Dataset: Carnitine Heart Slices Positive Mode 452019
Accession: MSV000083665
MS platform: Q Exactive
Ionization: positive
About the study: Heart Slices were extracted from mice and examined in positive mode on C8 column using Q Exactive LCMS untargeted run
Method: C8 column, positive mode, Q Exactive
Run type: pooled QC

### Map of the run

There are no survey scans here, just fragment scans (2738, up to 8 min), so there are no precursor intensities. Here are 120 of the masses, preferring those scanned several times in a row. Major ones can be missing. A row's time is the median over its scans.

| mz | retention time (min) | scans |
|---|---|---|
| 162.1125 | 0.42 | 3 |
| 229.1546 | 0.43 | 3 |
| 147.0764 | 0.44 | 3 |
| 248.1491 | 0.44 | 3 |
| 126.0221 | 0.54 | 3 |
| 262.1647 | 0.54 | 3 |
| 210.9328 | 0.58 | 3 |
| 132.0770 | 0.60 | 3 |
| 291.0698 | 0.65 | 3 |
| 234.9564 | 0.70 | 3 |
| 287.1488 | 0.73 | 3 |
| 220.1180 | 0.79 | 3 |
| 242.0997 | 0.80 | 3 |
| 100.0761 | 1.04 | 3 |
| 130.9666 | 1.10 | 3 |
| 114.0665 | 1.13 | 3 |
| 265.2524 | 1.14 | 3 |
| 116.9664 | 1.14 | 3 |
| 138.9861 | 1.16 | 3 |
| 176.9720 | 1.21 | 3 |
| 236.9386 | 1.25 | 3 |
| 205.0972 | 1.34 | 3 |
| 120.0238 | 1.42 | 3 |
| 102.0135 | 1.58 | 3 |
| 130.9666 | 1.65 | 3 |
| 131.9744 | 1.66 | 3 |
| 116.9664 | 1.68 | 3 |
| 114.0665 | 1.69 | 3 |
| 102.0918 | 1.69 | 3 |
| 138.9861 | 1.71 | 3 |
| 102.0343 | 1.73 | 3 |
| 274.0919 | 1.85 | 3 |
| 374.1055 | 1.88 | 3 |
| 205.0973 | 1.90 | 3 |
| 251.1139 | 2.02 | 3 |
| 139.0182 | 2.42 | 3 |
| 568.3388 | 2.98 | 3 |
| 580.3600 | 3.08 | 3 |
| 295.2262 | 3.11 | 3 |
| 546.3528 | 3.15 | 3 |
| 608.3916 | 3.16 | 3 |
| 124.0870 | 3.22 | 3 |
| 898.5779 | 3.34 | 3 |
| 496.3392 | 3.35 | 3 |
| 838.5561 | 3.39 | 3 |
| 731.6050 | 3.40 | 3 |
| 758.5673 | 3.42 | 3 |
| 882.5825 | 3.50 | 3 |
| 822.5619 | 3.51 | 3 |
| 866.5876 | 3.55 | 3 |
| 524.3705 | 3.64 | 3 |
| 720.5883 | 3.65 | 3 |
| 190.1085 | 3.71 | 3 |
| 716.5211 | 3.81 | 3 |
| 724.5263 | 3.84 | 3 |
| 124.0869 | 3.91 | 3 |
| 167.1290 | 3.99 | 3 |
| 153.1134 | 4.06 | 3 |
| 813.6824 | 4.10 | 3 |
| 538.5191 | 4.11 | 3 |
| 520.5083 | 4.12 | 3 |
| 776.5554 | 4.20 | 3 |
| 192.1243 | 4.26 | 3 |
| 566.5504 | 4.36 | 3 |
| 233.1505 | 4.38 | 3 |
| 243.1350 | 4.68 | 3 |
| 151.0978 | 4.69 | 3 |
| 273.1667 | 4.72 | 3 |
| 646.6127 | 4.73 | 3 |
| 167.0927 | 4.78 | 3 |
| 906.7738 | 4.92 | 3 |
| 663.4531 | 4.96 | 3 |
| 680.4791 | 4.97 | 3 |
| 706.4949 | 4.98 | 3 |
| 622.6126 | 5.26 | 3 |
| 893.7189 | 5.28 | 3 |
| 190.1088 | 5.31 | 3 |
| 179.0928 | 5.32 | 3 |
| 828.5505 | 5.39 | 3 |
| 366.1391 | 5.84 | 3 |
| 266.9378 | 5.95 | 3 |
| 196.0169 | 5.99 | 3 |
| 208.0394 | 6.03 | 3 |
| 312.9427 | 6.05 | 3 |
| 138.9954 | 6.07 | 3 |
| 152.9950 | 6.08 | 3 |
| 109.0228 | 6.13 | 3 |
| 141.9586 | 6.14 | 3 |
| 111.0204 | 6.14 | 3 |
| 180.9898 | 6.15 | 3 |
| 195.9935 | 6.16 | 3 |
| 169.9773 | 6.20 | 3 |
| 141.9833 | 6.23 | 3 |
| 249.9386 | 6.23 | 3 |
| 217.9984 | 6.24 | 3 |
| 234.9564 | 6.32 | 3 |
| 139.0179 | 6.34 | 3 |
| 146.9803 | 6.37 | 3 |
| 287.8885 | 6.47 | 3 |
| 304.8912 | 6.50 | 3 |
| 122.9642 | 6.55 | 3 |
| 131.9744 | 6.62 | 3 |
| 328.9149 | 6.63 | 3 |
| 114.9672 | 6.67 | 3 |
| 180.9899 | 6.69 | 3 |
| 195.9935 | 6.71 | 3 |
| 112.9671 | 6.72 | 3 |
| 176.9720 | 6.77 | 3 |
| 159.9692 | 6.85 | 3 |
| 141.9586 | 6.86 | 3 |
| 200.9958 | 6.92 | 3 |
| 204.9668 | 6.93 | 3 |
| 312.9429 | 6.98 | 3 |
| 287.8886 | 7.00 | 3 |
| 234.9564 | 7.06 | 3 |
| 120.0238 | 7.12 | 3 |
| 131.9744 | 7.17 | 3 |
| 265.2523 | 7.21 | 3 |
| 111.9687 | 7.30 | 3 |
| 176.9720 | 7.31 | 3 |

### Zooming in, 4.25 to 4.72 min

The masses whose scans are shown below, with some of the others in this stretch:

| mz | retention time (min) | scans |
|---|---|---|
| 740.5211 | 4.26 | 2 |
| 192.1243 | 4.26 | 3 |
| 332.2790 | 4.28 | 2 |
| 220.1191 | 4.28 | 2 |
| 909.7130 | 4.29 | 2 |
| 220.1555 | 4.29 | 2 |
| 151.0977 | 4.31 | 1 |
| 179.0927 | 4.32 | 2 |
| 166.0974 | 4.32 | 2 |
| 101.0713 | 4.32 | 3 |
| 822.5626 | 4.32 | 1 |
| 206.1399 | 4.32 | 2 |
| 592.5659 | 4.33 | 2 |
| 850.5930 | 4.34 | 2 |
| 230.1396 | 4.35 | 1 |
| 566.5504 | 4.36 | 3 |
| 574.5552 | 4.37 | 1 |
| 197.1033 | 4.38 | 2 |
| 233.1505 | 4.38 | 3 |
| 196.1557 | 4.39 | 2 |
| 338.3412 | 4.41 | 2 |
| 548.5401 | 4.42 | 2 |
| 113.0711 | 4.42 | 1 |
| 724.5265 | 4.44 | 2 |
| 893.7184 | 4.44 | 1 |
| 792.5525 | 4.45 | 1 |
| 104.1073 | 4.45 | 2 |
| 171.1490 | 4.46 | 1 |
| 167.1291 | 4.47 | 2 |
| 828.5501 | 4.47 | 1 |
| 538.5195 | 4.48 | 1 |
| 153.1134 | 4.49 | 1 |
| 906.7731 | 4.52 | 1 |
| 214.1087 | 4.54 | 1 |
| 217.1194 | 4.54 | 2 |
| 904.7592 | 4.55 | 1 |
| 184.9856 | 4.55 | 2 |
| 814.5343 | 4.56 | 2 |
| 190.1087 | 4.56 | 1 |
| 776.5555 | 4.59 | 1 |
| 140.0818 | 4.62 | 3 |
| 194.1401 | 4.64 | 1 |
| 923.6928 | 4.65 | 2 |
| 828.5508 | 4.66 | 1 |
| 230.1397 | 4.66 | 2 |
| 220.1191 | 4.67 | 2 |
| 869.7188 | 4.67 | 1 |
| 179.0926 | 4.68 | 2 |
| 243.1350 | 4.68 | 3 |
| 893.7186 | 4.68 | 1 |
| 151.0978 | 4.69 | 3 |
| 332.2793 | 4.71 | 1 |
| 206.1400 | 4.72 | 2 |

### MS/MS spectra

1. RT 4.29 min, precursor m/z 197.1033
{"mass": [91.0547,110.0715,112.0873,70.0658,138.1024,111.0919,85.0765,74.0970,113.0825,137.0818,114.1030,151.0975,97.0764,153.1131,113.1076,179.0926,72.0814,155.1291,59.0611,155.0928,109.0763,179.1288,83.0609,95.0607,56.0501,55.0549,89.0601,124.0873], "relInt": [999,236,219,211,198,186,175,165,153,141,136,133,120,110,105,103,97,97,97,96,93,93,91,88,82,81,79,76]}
The ion is C8H13N4O2+. A better scan would help confirm this. Estimated probability 0.95.
Peak formulas, by exact mass:
  m/z 179.0926 C8H11N4O+ loss of H2O
  m/z 155.0928 C6H11N4O+ loss of C2H2O
  m/z 153.1131 C7H13N4+ loss of CO2
  m/z 151.0975 C7H11N4+ loss of CH2O2
  m/z 138.1024 C7H12N3+ loss of CHNO2
  m/z 137.0818 C6H9N4+ loss of C2H4O2
  m/z 124.0873 C6H10N3+ loss of C2H3NO2
  m/z 114.1030 C5H12N3+ loss of C3HNO2
  m/z 113.1076 C6H13N2+ loss of C2N2O2
  m/z 113.0825 C4H9N4+ loss of C4H4O2
  m/z 112.0873 C5H10N3+ loss of C3H3NO2
  m/z 111.0919 C6H11N2+ loss of C2H2N2O2
  m/z 110.0715 C5H8N3+ loss of C3H5NO2
  m/z 109.0763 C6H9N2+ loss of C2H4N2O2
  m/z 97.0764 C5H9N2+ loss of C3H4N2O2
  m/z 95.0607 C5H7N2+ loss of C3H6N2O2
  m/z 85.0765 C4H9N2+ loss of C4H4N2O2
  m/z 83.0609 C4H7N2+ loss of C4H6N2O2
  m/z 72.0814 C4H10N+ loss of C4H3N3O2
  m/z 70.0658 C4H8N+ loss of C4H5N3O2
  m/z 59.0611 C2H7N2+ loss of C6H6N2O2
  m/z 56.0501 C3H6N+ loss of C5H7N3O2
  m/z 55.0549 C4H7+ loss of C4H6N4O2

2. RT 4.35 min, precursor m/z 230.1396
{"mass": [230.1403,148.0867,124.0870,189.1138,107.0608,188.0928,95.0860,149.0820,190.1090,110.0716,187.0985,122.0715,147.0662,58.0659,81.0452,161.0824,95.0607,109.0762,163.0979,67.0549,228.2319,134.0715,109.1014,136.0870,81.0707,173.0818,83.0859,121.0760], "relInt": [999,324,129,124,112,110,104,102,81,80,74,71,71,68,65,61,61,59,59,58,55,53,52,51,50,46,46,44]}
Best ion formula, uncertain: C12H16N5+. A better scan would help confirm this. Estimated probability 0.79.
Peak formulas, by exact mass:
  m/z 230.1403 C12H16N5+ (precursor)
  m/z 190.1090 C9H12N5+ loss of C3H4
  m/z 189.1138 C10H13N4+ loss of C2H3N
  m/z 188.0928 C9H10N5+ loss of C3H6
  m/z 187.0985 C10H11N4+ loss of C2H5N
  m/z 173.0818 C9H9N4+ loss of C3H7N
  m/z 163.0979 C8H11N4+ loss of C4H5N
  m/z 161.0824 C8H9N4+ loss of C4H7N
  m/z 149.0820 C7H9N4+ loss of C5H7N
  m/z 148.0867 C8H10N3+ loss of C4H6N2
  m/z 147.0662 C7H7N4+ loss of C5H9N
  m/z 136.0870 C7H10N3+ loss of C5H6N2
  m/z 134.0715 C7H8N3+ loss of C5H8N2
  m/z 124.0870 C6H10N3+ loss of C6H6N2
  m/z 122.0715 C6H8N3+ loss of C6H8N2
  m/z 121.0760 C7H9N2+ loss of C5H7N3
  m/z 110.0716 C5H8N3+ loss of C7H8N2
  m/z 109.1014 C8H13+ loss of C4H3N5
  m/z 109.0762 C6H9N2+ loss of C6H7N3
  m/z 107.0608 C6H7N2+ loss of C6H9N3
  m/z 95.0860 C7H11+ loss of C5H5N5
  m/z 95.0607 C5H7N2+ loss of C7H9N3
  m/z 83.0859 C6H11+ loss of C6H5N5
  m/z 81.0707 C6H9+ loss of C6H7N5
  m/z 81.0452 C4H5N2+ loss of C8H11N3
  m/z 67.0549 C5H7+ loss of C7H9N5
  m/z 58.0659 C3H8N+ loss of C9H8N4

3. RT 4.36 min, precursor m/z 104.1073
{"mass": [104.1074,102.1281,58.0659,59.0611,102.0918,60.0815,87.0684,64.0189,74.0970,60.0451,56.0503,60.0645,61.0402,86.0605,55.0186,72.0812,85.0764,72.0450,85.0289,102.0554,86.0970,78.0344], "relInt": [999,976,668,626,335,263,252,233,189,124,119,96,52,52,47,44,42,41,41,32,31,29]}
Best ion formula, uncertain: C5H14NO+. Possibly formed in the source.

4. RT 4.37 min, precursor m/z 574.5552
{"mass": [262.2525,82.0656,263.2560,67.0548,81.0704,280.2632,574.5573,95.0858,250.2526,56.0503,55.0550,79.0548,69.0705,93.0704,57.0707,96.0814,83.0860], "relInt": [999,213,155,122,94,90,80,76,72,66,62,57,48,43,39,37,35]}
The ion is C38H72NO2+. Estimated probability 1.00.
Peak formulas, by exact mass:
  m/z 574.5573 C38H72NO2+ (precursor)
  m/z 280.2632 C18H34NO+
  m/z 262.2525 C18H32N+
  m/z 250.2526 C17H32N+
  m/z 95.0858 C7H11+
  m/z 93.0704 C7H9+
  m/z 82.0656 C5H8N+
  m/z 81.0704 C6H9+
  m/z 79.0548 C6H7+
  m/z 69.0705 C5H9+
  m/z 67.0548 C5H7+
  m/z 56.0503 C3H6N+
  m/z 55.0550 C4H7+

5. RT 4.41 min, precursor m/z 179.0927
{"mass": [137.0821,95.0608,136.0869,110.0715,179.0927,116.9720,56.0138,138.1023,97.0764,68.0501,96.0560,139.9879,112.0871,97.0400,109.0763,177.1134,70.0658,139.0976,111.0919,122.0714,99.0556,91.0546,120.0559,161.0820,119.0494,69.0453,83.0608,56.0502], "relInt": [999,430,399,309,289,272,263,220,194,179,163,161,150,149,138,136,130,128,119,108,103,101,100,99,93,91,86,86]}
C8H11N4O+; most likely C8H10N4O as [M+H]+. No structure assigned. Estimated probability 0.82.
Peak formulas, by exact mass:
  m/z 179.0927 C8H11N4O+ (precursor)
  m/z 161.0820 C8H9N4+ loss of H2O
  m/z 137.0821 C6H9N4+ loss of C2H2O
  m/z 136.0869 C7H10N3+ loss of HNCO
  m/z 122.0714 C6H8N3+ loss of C2H3NO
  m/z 120.0559 C6H6N3+ loss of C2H5NO
  m/z 112.0871 C5H10N3+ loss of C3HNO
  m/z 111.0919 C6H11N2+ loss of C2N2O
  m/z 110.0715 C5H8N3+ loss of C3H3NO
  m/z 109.0763 C6H9N2+ loss of C2H2N2O
  m/z 99.0556 C4H7N2O+ loss of C4H4N2
  m/z 97.0764 C5H9N2+ loss of C3H2N2O
  m/z 97.0400 C4H5N2O+ loss of C4H6N2
  m/z 96.0560 C4H6N3+ loss of C4H5NO
  m/z 95.0608 C5H7N2+ loss of C3H4N2O
  m/z 83.0608 C4H7N2+ loss of C4H4N2O
  m/z 70.0658 C4H8N+ loss of C4H3N3O
  m/z 69.0453 C3H5N2+ loss of C5H6N2O
  m/z 68.0501 C4H6N+ loss of C4H5N3O
  m/z 56.0502 C3H6N+ loss of C5H5N3O
  m/z 56.0138 C2H2NO+ loss of C6H9N3

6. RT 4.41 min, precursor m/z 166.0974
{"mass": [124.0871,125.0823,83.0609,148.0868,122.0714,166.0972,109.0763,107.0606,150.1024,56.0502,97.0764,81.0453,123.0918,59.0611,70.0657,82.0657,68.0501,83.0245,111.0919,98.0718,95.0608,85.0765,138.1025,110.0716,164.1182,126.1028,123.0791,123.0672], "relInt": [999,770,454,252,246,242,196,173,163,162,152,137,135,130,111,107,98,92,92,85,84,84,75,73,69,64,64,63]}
C8H12N3O+; most likely C8H11N3O as [M+H]+. No structure assigned. Estimated probability 0.84.
Peak formulas, by exact mass:
  m/z 166.0972 C8H12N3O+ (precursor)
  m/z 148.0868 C8H10N3+ loss of H2O
  m/z 138.1025 C7H12N3+ loss of CO
  m/z 124.0871 C6H10N3+ loss of C2H2O
  m/z 123.0918 C7H11N2+ loss of HNCO
  m/z 122.0714 C6H8N3+ loss of C2H4O
  m/z 111.0919 C6H11N2+ loss of C2HNO
  m/z 110.0716 C5H8N3+ loss of C3H4O
  m/z 109.0763 C6H9N2+ loss of C2H3NO
  m/z 107.0606 C6H7N2+ loss of C2H5NO
  m/z 98.0718 C4H8N3+ loss of C4H4O
  m/z 97.0764 C5H9N2+ loss of C3H3NO
  m/z 95.0608 C5H7N2+ loss of C3H5NO
  m/z 85.0765 C4H9N2+ loss of C4H3NO
  m/z 83.0609 C4H7N2+ loss of C4H5NO
  m/z 83.0245 C3H3N2O+ loss of C5H9N
  m/z 82.0657 C5H8N+ loss of C3H4N2O
  m/z 81.0453 C4H5N2+ loss of C4H7NO
  m/z 70.0657 C4H8N+ loss of C4H4N2O
  m/z 68.0501 C4H6N+ loss of C4H6N2O
  m/z 59.0611 C2H7N2+ loss of C6H5NO
  m/z 56.0502 C3H6N+ loss of C5H6N2O
Structure candidates for C8H11N3O [M+H]+, most likely first:
  0.09 N-(2,5-dimethylpyrimidin-4-yl)acetamide, CC(=O)Nc1nc(C)ncc1C (in silico)
  0.04 CC(=O)Nc1cnc(C)nc1C (in silico)
  0.04 CC(=O)Nc1nc(C)cnc1C (in silico)
  0.83 other

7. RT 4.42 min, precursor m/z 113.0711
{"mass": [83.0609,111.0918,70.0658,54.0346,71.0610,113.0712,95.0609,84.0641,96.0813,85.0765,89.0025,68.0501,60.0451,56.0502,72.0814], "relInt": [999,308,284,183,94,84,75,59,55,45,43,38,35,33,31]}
C5H9N2O+; most likely C5H8N2O as [M+H]+. No structure assigned. Estimated probability 0.74.
Peak formulas, by exact mass:
  m/z 113.0712 C5H9N2O+ (precursor)
  m/z 95.0609 C5H7N2+ loss of H2O
  m/z 85.0765 C4H9N2+ loss of CO
  m/z 83.0609 C4H7N2+ loss of CH2O
  m/z 71.0610 C3H7N2+ loss of C2H2O
  m/z 70.0658 C4H8N+ loss of HNCO
  m/z 54.0346 C3H4N+ loss of C2H5NO
Structure candidates for C5H8N2O [M+H]+, most likely first:
  0.05 2H-pyrimidin-1-ylmethanol, OCN1C=CC=NC1
  0.05 3-(2-oxoethylamino)propanenitrile, N#CCCNCC=O
  0.90 other

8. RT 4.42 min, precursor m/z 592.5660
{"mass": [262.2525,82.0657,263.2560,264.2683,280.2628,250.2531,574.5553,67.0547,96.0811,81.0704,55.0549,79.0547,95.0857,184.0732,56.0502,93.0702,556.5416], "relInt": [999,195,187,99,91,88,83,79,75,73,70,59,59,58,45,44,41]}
Tentatively the lipid Cer 38:2;O2 (C38H73NO3, [M+H]+). Estimated probability 0.65.
Peak formulas, by exact mass:
  m/z 574.5553 C38H72NO2+ loss of H2O
  m/z 264.2683 C18H34N+
  m/z 262.2525 C18H32N+
  m/z 250.2531 C17H32N+
  m/z 96.0811 C6H10N+
  m/z 95.0857 C7H11+
  m/z 93.0702 C7H9+
  m/z 82.0657 C5H8N+
  m/z 81.0704 C6H9+
  m/z 79.0547 C6H7+
  m/z 67.0547 C5H7+
  m/z 56.0502 C3H6N+
  m/z 55.0549 C4H7+

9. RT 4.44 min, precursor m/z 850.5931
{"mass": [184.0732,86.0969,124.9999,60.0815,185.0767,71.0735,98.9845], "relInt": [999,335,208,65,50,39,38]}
Tentatively the lipid PC 40:6;O (C48H84NO9P, [M+H]+). Estimated probability 0.68.
Peak formulas, by exact mass:
  m/z 184.0732 C5H15NO4P+
  m/z 124.9999 C2H6O4P+
  m/z 86.0969 C5H12N+
  m/z 60.0815 C3H10N+

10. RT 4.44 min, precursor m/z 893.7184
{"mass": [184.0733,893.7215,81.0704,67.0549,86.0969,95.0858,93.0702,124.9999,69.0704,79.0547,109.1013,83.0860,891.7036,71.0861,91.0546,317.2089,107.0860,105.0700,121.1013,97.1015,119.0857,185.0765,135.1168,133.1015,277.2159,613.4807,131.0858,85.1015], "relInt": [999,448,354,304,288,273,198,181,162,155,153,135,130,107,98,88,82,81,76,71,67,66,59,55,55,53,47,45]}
Small ions: 135.1168 C10H15+, 133.1015 C10H13+, 121.1013 C9H13+, 119.0857 C9H11+, 109.1013 C8H13+, 107.0860 C8H11+, 105.0700 C8H9+, 97.1015 C7H13+, 95.0858 C7H11+, 93.0702 C7H9+, 91.0546 C7H7+, 86.0969 C5H12N+, 83.0860 C6H11+, 81.0704 C6H9+, 79.0547 C6H7+, 71.0861 C5H11+, 69.0704 C5H9+, 67.0549 C5H7+.

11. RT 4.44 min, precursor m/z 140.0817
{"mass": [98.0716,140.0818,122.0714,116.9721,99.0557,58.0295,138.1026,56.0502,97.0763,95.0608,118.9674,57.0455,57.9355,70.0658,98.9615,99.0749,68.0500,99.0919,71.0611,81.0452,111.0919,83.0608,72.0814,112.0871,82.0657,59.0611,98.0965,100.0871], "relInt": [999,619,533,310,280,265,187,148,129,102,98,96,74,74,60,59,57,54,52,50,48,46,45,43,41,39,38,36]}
C6H10N3O+; most likely C6H9N3O as [M+H]+. No structure assigned. Estimated probability 0.86.
Peak formulas, by exact mass:
  m/z 140.0818 C6H10N3O+ (precursor)
  m/z 122.0714 C6H8N3+ loss of H2O
  m/z 112.0871 C5H10N3+ loss of CO
  m/z 99.0557 C4H7N2O+ loss of C2H3N
  m/z 98.0716 C4H8N3+ loss of C2H2O
  m/z 97.0763 C5H9N2+ loss of HNCO
  m/z 95.0608 C5H7N2+ loss of CH3NO
  m/z 83.0608 C4H7N2+ loss of C2H3NO
  m/z 82.0657 C5H8N+ loss of CH2N2O
  m/z 81.0452 C4H5N2+ loss of C2H5NO
  m/z 72.0814 C4H10N+ loss of C2N2O
  m/z 71.0611 C3H7N2+ loss of C3H3NO
  m/z 70.0658 C4H8N+ loss of C2H2N2O
  m/z 68.0500 C4H6N+ loss of C2H4N2O
  m/z 58.0295 C2H4NO+ loss of C4H6N2
  m/z 57.0455 C2H5N2+ loss of C4H5NO
  m/z 56.0502 C3H6N+ loss of C3H4N2O

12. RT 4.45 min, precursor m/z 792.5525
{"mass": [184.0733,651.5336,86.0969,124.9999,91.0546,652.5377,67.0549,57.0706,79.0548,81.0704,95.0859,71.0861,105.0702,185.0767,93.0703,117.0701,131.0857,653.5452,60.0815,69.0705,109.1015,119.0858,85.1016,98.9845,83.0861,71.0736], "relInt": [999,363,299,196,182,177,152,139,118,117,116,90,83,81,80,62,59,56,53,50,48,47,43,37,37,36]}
Best ion formula, uncertain: C45H79NO8P+. Estimated probability 0.85. Class: Glycerophospholipids.
Peak formulas, by exact mass:
  m/z 184.0733 C5H15NO4P+
  m/z 131.0857 C10H11+
  m/z 124.9999 C2H6O4P+
  m/z 119.0858 C9H11+
  m/z 117.0701 C9H9+
  m/z 109.1015 C8H13+
  m/z 105.0702 C8H9+
  m/z 95.0859 C7H11+
  m/z 93.0703 C7H9+
  m/z 91.0546 C7H7+
  m/z 86.0969 C5H12N+
  m/z 85.1016 C6H13+
  m/z 81.0704 C6H9+
  m/z 79.0548 C6H7+
  m/z 71.0861 C5H11+
  m/z 69.0705 C5H9+
  m/z 67.0549 C5H7+
  m/z 60.0815 C3H10N+
  m/z 57.0706 C4H9+

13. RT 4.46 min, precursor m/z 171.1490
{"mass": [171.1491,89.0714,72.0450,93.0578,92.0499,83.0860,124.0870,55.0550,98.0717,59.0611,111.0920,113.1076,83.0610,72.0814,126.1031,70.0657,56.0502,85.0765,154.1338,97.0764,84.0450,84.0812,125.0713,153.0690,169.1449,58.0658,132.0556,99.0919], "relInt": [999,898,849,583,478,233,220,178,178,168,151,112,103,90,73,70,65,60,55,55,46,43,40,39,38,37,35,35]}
C9H19N2O+; most likely C9H18N2O as [M+H]+. No structure assigned. Estimated probability 0.87.
Peak formulas, by exact mass:
  m/z 113.1076 C6H13N2+ loss of C3H6O
  m/z 111.0920 C6H11N2+ loss of C3H8O
  m/z 97.0764 C5H9N2+ loss of C4H10O
  m/z 93.0578 C6H7N+•
  m/z 92.0499 C6H6N+
  m/z 89.0714 C3H9N2O+ loss of C6H10
  m/z 85.0765 C4H9N2+ loss of C5H10O
  m/z 84.0812 C5H10N+ loss of C4H9NO
  m/z 84.0450 C4H6NO+ loss of C5H13N
  m/z 83.0860 C6H11+ loss of C3H8N2O
  m/z 83.0610 C4H7N2+ loss of C5H12O
  m/z 72.0814 C4H10N+ loss of C5H9NO
  m/z 72.0450 C3H6NO+ loss of C6H13N
  m/z 70.0657 C4H8N+ loss of C5H11NO
  m/z 59.0611 C2H7N2+ loss of C7H12O
  m/z 58.0658 C3H8N+ loss of C6H11NO
  m/z 56.0502 C3H6N+ loss of C6H13NO
  m/z 55.0550 C4H7+ loss of C5H12N2O
Structure candidates for C9H18N2O [M+H]+, most likely first:
  0.35 3-Cyclohexyl-1,1-dimethylurea, CN(C)C(=O)NC1CCCCC1
  0.65 other

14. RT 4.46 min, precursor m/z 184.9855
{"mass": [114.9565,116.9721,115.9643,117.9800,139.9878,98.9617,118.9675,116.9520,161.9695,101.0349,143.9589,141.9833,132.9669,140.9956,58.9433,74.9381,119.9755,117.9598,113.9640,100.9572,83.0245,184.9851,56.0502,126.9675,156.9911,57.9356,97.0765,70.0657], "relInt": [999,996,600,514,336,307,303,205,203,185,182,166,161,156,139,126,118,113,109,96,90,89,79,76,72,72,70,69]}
Reads as inorganic or metal-containing ion. Estimated probability 0.80.

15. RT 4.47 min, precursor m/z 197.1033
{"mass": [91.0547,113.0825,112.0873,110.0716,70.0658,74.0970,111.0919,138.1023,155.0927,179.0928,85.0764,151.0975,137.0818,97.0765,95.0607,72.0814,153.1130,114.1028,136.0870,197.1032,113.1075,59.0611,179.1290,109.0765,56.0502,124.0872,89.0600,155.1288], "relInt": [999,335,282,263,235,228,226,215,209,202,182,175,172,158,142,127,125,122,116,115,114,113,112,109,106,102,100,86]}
C8H13N4O2+; most likely C8H12N4O2 as [M+H]+. No structure assigned. A better scan would help confirm this. Estimated probability 0.83.
Peak formulas, by exact mass:
  m/z 197.1032 C8H13N4O2+ (precursor)
  m/z 179.0928 C8H11N4O+ loss of H2O
  m/z 155.0927 C6H11N4O+ loss of C2H2O
  m/z 153.1130 C7H13N4+ loss of CO2
  m/z 151.0975 C7H11N4+ loss of CH2O2
  m/z 138.1023 C7H12N3+ loss of CHNO2
  m/z 137.0818 C6H9N4+ loss of C2H4O2
  m/z 136.0870 C7H10N3+ loss of CH3NO2
  m/z 124.0872 C6H10N3+ loss of C2H3NO2
  m/z 114.1028 C5H12N3+ loss of C3HNO2
  m/z 113.1075 C6H13N2+ loss of C2N2O2
  m/z 113.0825 C4H9N4+ loss of C4H4O2
  m/z 112.0873 C5H10N3+ loss of C3H3NO2
  m/z 111.0919 C6H11N2+ loss of C2H2N2O2
  m/z 110.0716 C5H8N3+ loss of C3H5NO2
  m/z 109.0765 C6H9N2+ loss of C2H4N2O2
  m/z 97.0765 C5H9N2+ loss of C3H4N2O2
  m/z 95.0607 C5H7N2+ loss of C3H6N2O2
  m/z 85.0764 C4H9N2+ loss of C4H4N2O2
  m/z 72.0814 C4H10N+ loss of C4H3N3O2
  m/z 70.0658 C4H8N+ loss of C4H5N3O2
  m/z 59.0611 C2H7N2+ loss of C6H6N2O2
  m/z 56.0502 C3H6N+ loss of C5H7N3O2

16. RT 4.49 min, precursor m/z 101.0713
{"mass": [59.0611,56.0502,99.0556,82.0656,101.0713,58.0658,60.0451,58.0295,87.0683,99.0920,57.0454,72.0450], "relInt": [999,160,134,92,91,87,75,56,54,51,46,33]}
C4H9N2O+; most likely C4H8N2O as [M+H]+. No structure assigned. Estimated probability 0.82.
Peak formulas, by exact mass:
  m/z 101.0713 C4H9N2O+ (precursor)
  m/z 60.0451 C2H6NO+ loss of C2H3N
  m/z 59.0611 C2H7N2+ loss of C2H2O
  m/z 58.0658 C3H8N+ loss of HNCO
  m/z 58.0295 C2H4NO+ loss of C2H5N
  m/z 57.0454 C2H5N2+ loss of C2H4O
  m/z 56.0502 C3H6N+ loss of CH3NO

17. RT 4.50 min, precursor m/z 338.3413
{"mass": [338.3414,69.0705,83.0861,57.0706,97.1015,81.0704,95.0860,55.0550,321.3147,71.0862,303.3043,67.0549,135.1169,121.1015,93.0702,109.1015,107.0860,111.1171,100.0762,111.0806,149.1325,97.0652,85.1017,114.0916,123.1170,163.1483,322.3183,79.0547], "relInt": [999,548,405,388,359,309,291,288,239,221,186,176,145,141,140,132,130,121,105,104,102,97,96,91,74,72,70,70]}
C22H44NO+; most likely C22H43NO as [M+H]+. No structure assigned. Estimated probability 0.92.
Peak formulas, by exact mass:
  m/z 338.3414 C22H44NO+ (precursor)
  m/z 321.3147 C22H41O+ loss of NH3
  m/z 303.3043 C22H39+ loss of H2O + NH3
  m/z 163.1483 C12H19+
  m/z 149.1325 C11H17+
  m/z 135.1169 C10H15+
  m/z 123.1170 C9H15+
  m/z 121.1015 C9H13+
  m/z 114.0916 C6H12NO+
  m/z 111.1171 C8H15+
  m/z 111.0806 C7H11O+
  m/z 109.1015 C8H13+
  m/z 107.0860 C8H11+
  m/z 100.0762 C5H10NO+
  m/z 97.1015 C7H13+
  m/z 97.0652 C6H9O+
  m/z 95.0860 C7H11+
  m/z 93.0702 C7H9+
  m/z 85.1017 C6H13+
  m/z 83.0861 C6H11+
  m/z 81.0704 C6H9+
  m/z 79.0547 C6H7+
  m/z 71.0862 C5H11+
  m/z 69.0705 C5H9+
  m/z 67.0549 C5H7+
  m/z 57.0706 C4H9+
  m/z 55.0550 C4H7+

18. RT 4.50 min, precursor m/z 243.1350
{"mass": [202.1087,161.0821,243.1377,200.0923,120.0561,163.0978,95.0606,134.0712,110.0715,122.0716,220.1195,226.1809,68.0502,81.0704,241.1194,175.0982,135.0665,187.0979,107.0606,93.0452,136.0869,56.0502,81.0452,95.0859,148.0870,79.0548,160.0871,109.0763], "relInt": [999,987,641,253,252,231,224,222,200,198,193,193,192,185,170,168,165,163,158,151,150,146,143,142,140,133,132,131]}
Small ions: 160.0871 C9H10N3+, 148.0870 C8H10N3+, 136.0869 C7H10N3+, 134.0712 C7H8N3+, 122.0716 C6H8N3+, 120.0561 C6H6N3+, 110.0715 C5H8N3+, 109.0763 C6H9N2+, 107.0606 C6H7N2+, 95.0859 C7H11+, 95.0606 C5H7N2+, 93.0452 C5H5N2+, 81.0704 C6H9+, 81.0452 C4H5N2+, 79.0548 C6H7+, 68.0502 C4H6N+, 56.0502 C3H6N+. Ranked ion formulas (unconfirmed): C12H15N6+, score 0.35.

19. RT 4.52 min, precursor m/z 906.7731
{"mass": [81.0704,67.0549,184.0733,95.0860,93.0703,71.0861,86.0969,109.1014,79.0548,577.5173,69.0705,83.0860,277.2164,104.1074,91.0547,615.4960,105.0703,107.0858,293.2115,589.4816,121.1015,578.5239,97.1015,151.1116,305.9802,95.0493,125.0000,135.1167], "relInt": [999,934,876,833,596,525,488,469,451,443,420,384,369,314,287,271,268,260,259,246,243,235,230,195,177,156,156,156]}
Small ions: 135.1167 C10H15+, 121.1015 C9H13+, 109.1014 C8H13+, 107.0858 C8H11+, 105.0703 C8H9+, 104.1074 C5H14NO+, 97.1015 C7H13+, 95.0860 C7H11+, 95.0493 C6H7O+, 93.0703 C7H9+, 91.0547 C7H7+, 86.0969 C5H12N+, 83.0860 C6H11+, 81.0704 C6H9+, 79.0548 C6H7+, 71.0861 C5H11+, 69.0705 C5H9+, 67.0549 C5H7+.

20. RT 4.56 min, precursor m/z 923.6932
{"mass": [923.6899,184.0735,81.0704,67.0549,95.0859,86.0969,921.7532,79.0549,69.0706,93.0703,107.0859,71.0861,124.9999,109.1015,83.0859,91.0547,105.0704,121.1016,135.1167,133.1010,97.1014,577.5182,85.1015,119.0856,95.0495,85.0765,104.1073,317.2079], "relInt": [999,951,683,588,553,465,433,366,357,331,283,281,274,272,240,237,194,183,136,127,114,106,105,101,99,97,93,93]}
Small ions: 135.1167 C10H15+, 133.1010 C10H13+, 121.1016 C9H13+, 119.0856 C9H11+, 109.1015 C8H13+, 107.0859 C8H11+, 105.0704 C8H9+, 104.1073 C5H14NO+, 97.1014 C7H13+, 95.0859 C7H11+, 95.0495 C6H7O+, 93.0703 C7H9+, 91.0547 C7H7+, 86.0969 C5H12N+, 85.1015 C6H13+, 85.0765 C4H9N2+, 83.0859 C6H11+, 81.0704 C6H9+, 79.0549 C6H7+, 71.0861 C5H11+, 69.0706 C5H9+, 67.0549 C5H7+.

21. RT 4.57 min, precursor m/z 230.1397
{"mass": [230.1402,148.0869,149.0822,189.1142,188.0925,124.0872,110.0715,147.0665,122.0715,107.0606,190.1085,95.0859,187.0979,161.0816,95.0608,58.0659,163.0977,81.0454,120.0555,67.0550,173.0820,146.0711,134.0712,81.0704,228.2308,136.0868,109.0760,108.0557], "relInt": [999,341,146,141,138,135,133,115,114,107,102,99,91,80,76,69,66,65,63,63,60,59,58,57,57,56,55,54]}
Best ion formula, uncertain: C12H16N5+. A better scan would help confirm this. Estimated probability 0.74.
Peak formulas, by exact mass:
  m/z 230.1402 C12H16N5+ (precursor)
  m/z 190.1085 C9H12N5+ loss of C3H4
  m/z 189.1142 C10H13N4+ loss of C2H3N
  m/z 187.0979 C10H11N4+ loss of C2H5N
  m/z 173.0820 C9H9N4+ loss of C3H7N
  m/z 163.0977 C8H11N4+ loss of C4H5N
  m/z 149.0822 C7H9N4+ loss of C5H7N
  m/z 148.0869 C8H10N3+ loss of C4H6N2
  m/z 147.0665 C7H7N4+ loss of C5H9N
  m/z 146.0711 C8H8N3+ loss of C4H8N2
  m/z 136.0868 C7H10N3+ loss of C5H6N2
  m/z 134.0712 C7H8N3+ loss of C5H8N2
  m/z 124.0872 C6H10N3+ loss of C6H6N2
  m/z 122.0715 C6H8N3+ loss of C6H8N2
  m/z 120.0555 C6H6N3+ loss of C6H10N2
  m/z 110.0715 C5H8N3+ loss of C7H8N2
  m/z 109.0760 C6H9N2+ loss of C6H7N3
  m/z 108.0557 C5H6N3+ loss of C7H10N2
  m/z 107.0606 C6H7N2+ loss of C6H9N3
  m/z 95.0859 C7H11+ loss of C5H5N5
  m/z 95.0608 C5H7N2+ loss of C7H9N3
  m/z 81.0704 C6H9+ loss of C6H7N5
  m/z 81.0454 C4H5N2+ loss of C8H11N3
  m/z 67.0550 C5H7+ loss of C7H9N5
  m/z 58.0659 C3H8N+ loss of C9H8N4

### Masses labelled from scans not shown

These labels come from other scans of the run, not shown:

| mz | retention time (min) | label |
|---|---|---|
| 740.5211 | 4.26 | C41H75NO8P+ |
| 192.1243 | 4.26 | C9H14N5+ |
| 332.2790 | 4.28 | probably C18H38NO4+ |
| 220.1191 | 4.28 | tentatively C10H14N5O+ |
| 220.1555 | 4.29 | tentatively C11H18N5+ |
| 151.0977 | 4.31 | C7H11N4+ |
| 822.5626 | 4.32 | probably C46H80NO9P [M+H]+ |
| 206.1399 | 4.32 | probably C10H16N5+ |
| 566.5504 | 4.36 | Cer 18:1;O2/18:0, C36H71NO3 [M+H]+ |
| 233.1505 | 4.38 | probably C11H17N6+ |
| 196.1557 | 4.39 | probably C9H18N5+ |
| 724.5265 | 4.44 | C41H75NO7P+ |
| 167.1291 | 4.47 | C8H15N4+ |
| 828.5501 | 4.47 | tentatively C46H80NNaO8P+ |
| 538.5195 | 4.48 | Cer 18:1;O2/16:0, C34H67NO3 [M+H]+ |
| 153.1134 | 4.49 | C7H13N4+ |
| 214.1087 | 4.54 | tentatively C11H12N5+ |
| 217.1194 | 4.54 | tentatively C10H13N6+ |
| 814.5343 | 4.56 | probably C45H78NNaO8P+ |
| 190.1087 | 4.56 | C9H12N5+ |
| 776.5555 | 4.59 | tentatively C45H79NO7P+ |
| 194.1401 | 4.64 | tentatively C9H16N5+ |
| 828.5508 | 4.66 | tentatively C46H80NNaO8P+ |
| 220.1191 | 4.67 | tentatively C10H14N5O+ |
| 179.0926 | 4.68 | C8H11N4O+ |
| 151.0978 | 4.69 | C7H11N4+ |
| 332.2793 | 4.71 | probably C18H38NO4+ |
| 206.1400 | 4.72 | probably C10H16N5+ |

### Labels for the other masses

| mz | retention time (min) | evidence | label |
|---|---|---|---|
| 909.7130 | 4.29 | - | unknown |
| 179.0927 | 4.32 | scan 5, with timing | probably [M+H-H2O]+ of the molecule that gives 197.1033 (C8H12N4O2) |
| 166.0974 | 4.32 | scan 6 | probably C8H11N3O [M+H]+ |
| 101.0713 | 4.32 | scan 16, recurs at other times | probably C4H8N2O [M+H]+ (perhaps background, or a peak's tail) |
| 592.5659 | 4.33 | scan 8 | tentatively Cer 38:2;O2, C38H73NO3 [M+H]+ |
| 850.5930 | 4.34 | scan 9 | tentatively PC 40:6;O, C48H84NO9P [M+H]+ |
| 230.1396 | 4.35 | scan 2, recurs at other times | tentatively C12H16N5+ (perhaps background, or a peak's tail) |
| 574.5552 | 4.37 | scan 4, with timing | probably [M+H-H2O]+ of the molecule that gives 592.5659 (tentatively Cer 38:2;O2) |
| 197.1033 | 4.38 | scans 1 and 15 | probably C8H12N4O2 [M+H]+ |
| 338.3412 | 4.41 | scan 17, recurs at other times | probably C22H43NO [M+H]+ (perhaps background, or a peak's tail) |
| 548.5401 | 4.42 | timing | probably [M+H-H2O]+ of the molecule that gives 566.5504 (Cer 18:1;O2/18:0) |
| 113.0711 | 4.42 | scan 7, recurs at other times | probably C5H8N2O [M+H]+ (perhaps background, or a peak's tail) |
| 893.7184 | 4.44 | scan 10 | unknown |
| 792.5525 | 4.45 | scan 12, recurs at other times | tentatively C45H79NO8P+ (perhaps background, or a peak's tail) |
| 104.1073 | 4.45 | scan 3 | tentatively C5H14NO+ |
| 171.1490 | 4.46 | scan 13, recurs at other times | probably C9H18N2O [M+H]+ (perhaps background, or a peak's tail) |
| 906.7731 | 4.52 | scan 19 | unknown |
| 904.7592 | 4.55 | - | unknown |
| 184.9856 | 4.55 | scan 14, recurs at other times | probably an inorganic or metal-containing ion (perhaps background, or a peak's tail) |
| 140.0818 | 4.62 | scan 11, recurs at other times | probably C6H9N3O [M+H]+ (perhaps background, or a peak's tail) |
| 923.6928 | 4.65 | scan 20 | unknown |
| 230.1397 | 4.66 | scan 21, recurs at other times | tentatively C12H16N5+ (perhaps background, or a peak's tail) |
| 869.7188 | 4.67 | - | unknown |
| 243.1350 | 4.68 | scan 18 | unknown |
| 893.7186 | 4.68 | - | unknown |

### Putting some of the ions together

- At 4.33 min, 2 masses probably come from one molecule, tentatively Cer 38:2;O2 (C38H73NO3): 592.5659 [M+H]+ and 574.5552 [M+H-H2O]+.
- At 4.36 min, 2 masses probably come from one molecule, Cer 18:1;O2/18:0 (C36H71NO3): 566.5504 [M+H]+ and 548.5401 [M+H-H2O]+.
- At 4.38 min, 2 masses probably come from one molecule, C8H12N4O2: 197.1033 [M+H]+ and 179.0927 [M+H-H2O]+.